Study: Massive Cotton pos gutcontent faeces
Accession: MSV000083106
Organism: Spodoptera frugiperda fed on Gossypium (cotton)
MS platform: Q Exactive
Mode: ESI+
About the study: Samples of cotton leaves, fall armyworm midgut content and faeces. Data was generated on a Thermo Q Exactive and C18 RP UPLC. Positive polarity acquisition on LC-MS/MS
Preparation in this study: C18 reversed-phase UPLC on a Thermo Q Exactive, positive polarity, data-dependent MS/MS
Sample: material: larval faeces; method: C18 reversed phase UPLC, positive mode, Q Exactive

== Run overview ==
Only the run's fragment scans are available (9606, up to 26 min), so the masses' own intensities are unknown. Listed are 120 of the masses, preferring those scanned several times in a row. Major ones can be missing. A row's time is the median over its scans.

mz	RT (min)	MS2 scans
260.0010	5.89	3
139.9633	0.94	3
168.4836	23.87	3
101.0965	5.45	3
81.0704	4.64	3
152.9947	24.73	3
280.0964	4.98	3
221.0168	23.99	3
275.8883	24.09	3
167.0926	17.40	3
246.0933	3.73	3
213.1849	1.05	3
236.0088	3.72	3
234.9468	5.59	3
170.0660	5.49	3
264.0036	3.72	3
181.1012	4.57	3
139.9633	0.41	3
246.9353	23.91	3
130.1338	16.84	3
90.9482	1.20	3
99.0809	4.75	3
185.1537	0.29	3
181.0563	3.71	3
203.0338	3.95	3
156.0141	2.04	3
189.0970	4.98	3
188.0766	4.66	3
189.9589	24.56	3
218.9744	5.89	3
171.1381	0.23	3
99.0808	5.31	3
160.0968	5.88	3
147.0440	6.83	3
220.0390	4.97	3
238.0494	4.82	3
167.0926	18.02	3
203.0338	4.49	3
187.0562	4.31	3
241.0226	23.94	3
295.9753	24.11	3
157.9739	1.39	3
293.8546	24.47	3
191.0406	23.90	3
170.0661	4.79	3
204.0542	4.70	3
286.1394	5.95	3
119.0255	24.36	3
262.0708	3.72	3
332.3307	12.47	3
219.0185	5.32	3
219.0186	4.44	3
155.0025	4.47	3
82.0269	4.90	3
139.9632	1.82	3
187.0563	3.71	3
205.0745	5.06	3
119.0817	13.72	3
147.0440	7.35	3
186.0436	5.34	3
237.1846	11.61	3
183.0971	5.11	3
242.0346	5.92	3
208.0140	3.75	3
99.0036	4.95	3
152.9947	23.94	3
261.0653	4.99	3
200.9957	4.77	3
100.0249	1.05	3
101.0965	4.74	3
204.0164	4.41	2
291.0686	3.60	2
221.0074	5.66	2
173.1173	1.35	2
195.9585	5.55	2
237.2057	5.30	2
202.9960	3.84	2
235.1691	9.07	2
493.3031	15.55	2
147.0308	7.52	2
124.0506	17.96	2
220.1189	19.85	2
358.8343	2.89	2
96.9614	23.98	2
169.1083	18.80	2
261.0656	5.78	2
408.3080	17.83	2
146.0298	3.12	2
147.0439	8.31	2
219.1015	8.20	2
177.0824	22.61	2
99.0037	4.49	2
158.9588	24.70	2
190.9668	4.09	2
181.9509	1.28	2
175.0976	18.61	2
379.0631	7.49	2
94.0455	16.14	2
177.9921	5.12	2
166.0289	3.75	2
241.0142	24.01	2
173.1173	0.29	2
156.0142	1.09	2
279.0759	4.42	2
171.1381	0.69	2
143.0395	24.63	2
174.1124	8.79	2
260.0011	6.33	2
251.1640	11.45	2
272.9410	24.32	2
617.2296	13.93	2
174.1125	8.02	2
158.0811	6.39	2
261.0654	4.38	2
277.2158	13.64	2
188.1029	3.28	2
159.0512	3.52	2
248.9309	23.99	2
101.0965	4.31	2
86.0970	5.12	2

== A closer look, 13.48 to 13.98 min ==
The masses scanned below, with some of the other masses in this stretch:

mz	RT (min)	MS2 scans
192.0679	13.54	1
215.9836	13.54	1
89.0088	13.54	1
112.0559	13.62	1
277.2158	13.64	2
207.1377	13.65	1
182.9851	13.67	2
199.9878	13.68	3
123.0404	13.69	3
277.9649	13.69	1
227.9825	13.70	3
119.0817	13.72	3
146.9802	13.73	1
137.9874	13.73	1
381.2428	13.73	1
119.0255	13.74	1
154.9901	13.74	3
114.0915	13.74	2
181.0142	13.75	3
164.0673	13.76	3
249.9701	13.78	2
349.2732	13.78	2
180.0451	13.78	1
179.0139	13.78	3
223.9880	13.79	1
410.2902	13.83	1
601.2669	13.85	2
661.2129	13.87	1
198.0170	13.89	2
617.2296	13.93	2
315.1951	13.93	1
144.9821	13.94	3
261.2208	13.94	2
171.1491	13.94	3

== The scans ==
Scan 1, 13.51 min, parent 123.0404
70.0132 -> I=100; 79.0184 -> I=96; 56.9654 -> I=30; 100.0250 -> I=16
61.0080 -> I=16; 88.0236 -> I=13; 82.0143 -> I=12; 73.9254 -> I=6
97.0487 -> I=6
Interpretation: Likely magnesium adduct ion: MgC4H7N2O+. (p = 0.75)

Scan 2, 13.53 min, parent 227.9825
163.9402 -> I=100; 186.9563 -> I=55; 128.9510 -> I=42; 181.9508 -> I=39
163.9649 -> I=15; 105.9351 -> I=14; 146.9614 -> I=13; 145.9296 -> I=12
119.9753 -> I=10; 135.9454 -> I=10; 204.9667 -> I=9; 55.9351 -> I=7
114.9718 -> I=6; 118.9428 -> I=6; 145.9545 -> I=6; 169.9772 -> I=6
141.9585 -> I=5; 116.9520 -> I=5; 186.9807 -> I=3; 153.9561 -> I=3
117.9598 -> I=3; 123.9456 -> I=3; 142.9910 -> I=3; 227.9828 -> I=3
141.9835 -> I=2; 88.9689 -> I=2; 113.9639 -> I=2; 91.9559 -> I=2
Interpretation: Reads as inorganic or metal-containing ion. (p = 0.80)

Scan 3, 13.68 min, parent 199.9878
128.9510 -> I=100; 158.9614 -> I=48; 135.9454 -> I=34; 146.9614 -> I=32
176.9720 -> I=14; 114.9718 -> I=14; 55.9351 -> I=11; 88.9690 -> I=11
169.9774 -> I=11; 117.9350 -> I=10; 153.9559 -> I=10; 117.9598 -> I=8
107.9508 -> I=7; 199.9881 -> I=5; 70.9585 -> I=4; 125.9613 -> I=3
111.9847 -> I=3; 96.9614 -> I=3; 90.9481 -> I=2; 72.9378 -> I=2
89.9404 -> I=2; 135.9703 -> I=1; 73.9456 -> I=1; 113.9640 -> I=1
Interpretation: Reads as inorganic or metal-containing ion. (p = 0.80)

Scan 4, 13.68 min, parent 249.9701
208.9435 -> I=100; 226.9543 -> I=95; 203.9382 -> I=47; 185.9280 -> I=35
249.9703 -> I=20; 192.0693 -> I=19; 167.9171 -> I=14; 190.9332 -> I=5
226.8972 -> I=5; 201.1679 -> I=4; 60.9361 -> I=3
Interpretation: Reads as inorganic or metal-containing ion. (p = 0.80)

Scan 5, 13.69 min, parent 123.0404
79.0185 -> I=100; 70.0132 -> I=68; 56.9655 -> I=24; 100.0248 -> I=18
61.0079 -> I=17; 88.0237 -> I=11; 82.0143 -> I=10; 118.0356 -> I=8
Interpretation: Likely magnesium adduct ion: MgC4H7N2O+. (p = 0.75)

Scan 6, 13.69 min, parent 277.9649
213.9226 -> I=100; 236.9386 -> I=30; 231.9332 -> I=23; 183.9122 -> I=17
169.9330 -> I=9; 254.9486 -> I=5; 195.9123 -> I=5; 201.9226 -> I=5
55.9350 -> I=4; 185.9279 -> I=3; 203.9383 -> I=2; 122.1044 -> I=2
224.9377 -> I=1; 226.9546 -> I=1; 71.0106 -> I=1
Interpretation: Reads as inorganic or metal-containing ion. (p = 0.80)

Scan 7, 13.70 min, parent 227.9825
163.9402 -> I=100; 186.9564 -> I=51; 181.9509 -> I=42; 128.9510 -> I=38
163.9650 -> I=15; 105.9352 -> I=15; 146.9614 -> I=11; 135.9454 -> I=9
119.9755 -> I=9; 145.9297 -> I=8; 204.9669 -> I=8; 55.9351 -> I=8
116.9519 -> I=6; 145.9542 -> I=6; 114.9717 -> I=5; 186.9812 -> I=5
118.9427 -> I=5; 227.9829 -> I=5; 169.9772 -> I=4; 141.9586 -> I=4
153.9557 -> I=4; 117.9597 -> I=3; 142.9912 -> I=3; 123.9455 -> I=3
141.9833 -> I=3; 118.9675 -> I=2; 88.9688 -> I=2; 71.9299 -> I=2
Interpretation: Reads as inorganic or metal-containing ion. (p = 0.80)

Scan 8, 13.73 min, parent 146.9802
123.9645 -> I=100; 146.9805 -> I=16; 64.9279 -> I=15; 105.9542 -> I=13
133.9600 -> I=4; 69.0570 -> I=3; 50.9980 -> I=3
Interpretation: Likely magnesium adduct ion: MgC2H4N2O2Cl+. (p = 0.69)

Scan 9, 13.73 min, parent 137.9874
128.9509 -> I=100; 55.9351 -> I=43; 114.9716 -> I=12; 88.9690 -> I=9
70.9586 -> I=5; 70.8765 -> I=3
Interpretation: Reads as inorganic or metal-containing ion. (p = 0.80)

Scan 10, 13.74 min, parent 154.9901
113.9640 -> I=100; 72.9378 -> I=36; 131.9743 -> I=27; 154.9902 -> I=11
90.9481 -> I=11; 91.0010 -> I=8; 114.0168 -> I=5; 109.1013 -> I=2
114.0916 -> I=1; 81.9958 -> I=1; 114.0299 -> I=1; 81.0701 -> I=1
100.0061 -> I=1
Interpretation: Reads as inorganic or metal-containing ion. (p = 0.80)

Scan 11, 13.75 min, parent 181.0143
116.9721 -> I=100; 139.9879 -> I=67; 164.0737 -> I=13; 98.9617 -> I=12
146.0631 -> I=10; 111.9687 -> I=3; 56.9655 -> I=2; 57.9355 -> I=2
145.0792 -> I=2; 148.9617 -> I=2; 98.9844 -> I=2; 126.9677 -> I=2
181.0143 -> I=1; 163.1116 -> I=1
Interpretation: Reads as inorganic or metal-containing ion. (p = 0.80)

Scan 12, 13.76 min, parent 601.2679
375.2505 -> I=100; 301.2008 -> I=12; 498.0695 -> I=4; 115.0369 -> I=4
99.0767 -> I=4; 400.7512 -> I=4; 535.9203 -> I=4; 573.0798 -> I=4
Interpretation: Tentatively the lipid SQMG 18:3 (C27H46O11S, [M+Na]+). This scan alone may not settle the call. (p = 0.62).
Annotated peaks: 375.2505 = C21H36NaO4+ | 115.0369 = C3H8NaO3+

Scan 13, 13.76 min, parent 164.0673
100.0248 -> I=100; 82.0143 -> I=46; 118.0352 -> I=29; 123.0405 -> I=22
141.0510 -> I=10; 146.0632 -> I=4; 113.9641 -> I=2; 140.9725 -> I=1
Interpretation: Likely magnesium adduct ion: MgC6H10N3O+. (p = 0.56)

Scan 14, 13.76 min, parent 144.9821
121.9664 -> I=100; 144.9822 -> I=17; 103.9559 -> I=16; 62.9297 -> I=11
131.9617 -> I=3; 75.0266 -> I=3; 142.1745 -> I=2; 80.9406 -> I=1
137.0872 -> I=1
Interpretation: Reads as inorganic or metal-containing ion. (p = 0.80)

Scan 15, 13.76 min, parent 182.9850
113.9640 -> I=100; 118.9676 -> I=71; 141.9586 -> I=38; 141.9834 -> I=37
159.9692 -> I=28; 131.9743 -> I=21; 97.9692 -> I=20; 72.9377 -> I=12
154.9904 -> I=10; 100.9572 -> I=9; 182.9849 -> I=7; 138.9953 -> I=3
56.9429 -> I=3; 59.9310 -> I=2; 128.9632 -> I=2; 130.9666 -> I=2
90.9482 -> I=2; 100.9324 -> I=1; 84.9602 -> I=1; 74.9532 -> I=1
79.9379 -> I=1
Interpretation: Likely iron adduct ion: FeC5H7N2O2+. (p = 0.93)

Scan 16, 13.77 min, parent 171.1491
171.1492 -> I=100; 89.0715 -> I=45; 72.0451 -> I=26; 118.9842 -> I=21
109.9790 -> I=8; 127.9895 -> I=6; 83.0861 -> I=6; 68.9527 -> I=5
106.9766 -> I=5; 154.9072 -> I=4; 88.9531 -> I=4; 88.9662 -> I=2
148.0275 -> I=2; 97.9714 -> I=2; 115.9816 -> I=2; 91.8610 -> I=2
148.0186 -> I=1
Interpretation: Likely 3-Cyclohexyl-1,1-dimethylurea, CN(C)C(=O)NC1CCCCC1 (C9H18N2O, [M+H]+). (p = 0.72).
Annotated peaks: 171.1492 = C9H19N2O+ (precursor) | 89.0715 = C3H9N2O+ | 83.0861 = C6H11+ from *C1CCCCC1 | 72.0451 = C3H6NO+
Ranked candidates for C9H18N2O [M+H]+: 72% 3-Cyclohexyl-1,1-dimethylurea, CN(C)C(=O)NC1CCCCC1 | 28% other

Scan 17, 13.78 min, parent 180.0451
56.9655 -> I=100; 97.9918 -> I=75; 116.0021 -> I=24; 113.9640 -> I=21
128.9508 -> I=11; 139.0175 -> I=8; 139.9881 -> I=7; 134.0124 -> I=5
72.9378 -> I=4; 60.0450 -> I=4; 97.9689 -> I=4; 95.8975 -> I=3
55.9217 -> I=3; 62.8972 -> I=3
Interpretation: Likely calcium adduct ion: CaC6H10N3O+. (p = 0.94)

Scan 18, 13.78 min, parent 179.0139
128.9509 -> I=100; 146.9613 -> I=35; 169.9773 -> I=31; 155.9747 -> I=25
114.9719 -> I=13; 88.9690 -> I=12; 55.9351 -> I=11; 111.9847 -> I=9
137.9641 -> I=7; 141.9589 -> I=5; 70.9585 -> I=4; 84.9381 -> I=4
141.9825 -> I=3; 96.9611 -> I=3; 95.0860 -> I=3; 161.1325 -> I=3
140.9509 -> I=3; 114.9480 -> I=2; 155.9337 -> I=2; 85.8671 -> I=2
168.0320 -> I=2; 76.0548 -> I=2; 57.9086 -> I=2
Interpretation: Reads as inorganic or metal-containing ion. (p = 0.80)

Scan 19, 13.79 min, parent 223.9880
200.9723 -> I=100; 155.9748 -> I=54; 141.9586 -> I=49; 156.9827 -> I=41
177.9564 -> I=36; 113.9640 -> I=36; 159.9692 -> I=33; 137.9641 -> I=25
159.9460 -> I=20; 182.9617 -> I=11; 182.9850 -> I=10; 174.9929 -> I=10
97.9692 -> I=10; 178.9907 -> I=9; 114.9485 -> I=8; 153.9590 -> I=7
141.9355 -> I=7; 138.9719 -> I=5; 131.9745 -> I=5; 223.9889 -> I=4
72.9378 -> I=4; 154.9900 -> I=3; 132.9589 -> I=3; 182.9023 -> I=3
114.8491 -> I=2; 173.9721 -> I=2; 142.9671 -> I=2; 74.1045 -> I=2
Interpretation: Reads as inorganic or metal-containing ion. (p = 0.80)

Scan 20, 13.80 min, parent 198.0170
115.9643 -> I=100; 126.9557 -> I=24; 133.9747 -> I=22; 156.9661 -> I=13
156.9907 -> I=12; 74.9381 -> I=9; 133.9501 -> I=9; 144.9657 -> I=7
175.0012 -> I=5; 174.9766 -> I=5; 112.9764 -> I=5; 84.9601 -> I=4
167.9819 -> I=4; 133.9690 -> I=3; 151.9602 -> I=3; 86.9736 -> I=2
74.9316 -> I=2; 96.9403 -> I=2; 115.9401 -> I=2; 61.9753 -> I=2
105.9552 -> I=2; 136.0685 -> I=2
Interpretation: Reads as inorganic or metal-containing ion. (p = 0.80)

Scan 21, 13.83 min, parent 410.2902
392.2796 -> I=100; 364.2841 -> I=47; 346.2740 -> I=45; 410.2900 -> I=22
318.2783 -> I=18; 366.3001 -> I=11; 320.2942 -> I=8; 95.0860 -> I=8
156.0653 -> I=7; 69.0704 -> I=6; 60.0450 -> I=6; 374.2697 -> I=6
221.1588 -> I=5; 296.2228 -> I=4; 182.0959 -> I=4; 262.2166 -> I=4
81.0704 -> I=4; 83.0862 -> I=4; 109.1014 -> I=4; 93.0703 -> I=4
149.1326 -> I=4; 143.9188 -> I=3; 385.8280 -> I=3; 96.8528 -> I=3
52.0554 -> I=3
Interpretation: Likely formula C23H39NO5 ([M+H]+, ion C23H40NO5+). (p = 0.84).
Annotated peaks: 410.2900 = C23H40NO5+ (precursor) | 392.2796 = C23H38NO4+ | 374.2697 = C23H36NO3+ | 366.3001 = C22H40NO3+ | 346.2740 = C22H36NO2+ | 296.2228 = C17H30NO3+ | 262.2166 = C17H28NO+ | 156.0653 = C7H10NO3+ | 95.0860 = C7H11+ | 83.0862 = C6H11+ | 81.0704 = C6H9+ | 69.0704 = C5H9+ | 60.0450 = C2H6NO+
Ranked candidates for C23H39NO5 [M+H]+: 7% CCCCCCCCC=CCCCCCCC(C(=O)O)N1C(=O)CCC1C(=O)O | 7% 2-amino-2-[(9Z,12Z)-octadeca-9,12-dienoyl]pentanedioic acid, CCCCCC=CCC=CCCCCCCCC(=O)C(N)(CCC(=O)O)C(=O)O | 86% other

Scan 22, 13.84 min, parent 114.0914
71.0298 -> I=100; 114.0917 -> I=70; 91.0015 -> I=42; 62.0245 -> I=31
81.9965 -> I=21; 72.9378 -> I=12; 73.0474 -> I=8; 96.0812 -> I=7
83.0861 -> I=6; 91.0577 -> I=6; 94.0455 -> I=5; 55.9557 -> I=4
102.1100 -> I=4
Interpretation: Ion formula probably C6H12NO+. May be an in-source fragment. Some main peaks are unassigned, so the spectrum may be mixed.

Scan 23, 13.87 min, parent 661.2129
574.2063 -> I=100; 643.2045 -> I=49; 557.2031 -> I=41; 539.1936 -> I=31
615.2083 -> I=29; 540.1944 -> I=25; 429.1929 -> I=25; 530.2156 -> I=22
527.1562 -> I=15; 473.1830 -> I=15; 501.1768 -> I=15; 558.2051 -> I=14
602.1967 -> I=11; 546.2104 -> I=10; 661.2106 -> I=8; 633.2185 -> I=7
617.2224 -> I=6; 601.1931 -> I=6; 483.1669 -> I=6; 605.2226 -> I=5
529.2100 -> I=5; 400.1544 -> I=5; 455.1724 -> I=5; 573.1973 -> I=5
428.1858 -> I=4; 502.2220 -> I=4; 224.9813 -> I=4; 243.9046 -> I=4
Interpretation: C32H28F3N8O5+ fits the precursor's mass; [M+H]+ of C32H27F3N8O5. Structure not assigned.
Annotated peaks: 661.2106 = C32H28F3N8O5+ (precursor) | 643.2045 = C32H26F3N8O4+ | 633.2185 = C31H28F3N8O4+ | 617.2224 = C31H28F3N8O3+ | 615.2083 = C31H26F3N8O3+ | 605.2226 = C30H28F3N8O3+ | 602.1967 = C30H26F2N7O5+ | 601.1931 = C30H24F3N8O3+

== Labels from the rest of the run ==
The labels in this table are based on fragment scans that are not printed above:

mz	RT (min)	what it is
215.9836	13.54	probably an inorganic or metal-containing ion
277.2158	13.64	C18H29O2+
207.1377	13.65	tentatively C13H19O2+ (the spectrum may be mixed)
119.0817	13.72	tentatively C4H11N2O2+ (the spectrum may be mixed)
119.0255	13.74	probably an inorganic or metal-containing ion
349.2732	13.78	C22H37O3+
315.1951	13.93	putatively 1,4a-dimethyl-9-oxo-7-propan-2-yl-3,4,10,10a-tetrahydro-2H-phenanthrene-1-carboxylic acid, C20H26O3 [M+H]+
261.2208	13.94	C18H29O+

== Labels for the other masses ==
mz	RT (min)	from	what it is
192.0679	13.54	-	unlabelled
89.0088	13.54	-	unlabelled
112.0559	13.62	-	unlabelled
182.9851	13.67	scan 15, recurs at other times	probably an iron adduct ion (perhaps background, or a peak's tail)
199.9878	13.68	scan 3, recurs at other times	probably an inorganic or metal-containing ion (perhaps background, or a peak's tail)
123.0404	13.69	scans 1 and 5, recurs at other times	probably a magnesium adduct ion (perhaps background, or a peak's tail)
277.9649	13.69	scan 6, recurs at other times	probably an inorganic or metal-containing ion (perhaps background, or a peak's tail)
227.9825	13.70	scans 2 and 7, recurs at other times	probably an inorganic or metal-containing ion (perhaps background, or a peak's tail)
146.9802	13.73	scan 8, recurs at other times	probably a magnesium adduct ion (perhaps background, or a peak's tail)
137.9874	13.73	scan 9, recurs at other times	probably an inorganic or metal-containing ion (perhaps background, or a peak's tail)
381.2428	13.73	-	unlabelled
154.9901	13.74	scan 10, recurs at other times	probably an inorganic or metal-containing ion (perhaps background, or a peak's tail)
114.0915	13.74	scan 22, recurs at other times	tentatively C6H12NO+ (the spectrum may be mixed) (perhaps background, or a peak's tail)
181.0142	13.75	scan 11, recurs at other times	probably an inorganic or metal-containing ion (perhaps background, or a peak's tail)
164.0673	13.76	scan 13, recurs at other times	probably a magnesium adduct ion (perhaps background, or a peak's tail)
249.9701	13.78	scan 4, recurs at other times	probably an inorganic or metal-containing ion (perhaps background, or a peak's tail)
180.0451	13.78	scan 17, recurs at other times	probably a calcium adduct ion (perhaps background, or a peak's tail)
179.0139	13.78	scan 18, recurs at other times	probably an inorganic or metal-containing ion (perhaps background, or a peak's tail)
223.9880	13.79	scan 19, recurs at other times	probably an inorganic or metal-containing ion (perhaps background, or a peak's tail)
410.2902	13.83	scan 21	probably C23H39NO5 [M+H]+
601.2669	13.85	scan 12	tentatively SQMG 18:3, C27H46O11S [M+Na]+
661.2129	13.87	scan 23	probably C32H27F3N8O5 [M+H]+
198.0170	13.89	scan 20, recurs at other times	probably an inorganic or metal-containing ion (perhaps background, or a peak's tail)
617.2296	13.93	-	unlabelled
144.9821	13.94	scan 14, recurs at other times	probably an inorganic or metal-containing ion (perhaps background, or a peak's tail)
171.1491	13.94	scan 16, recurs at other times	likely 3-Cyclohexyl-1,1-dimethylurea, C9H18N2O [M+H]+ (perhaps background, or a peak's tail)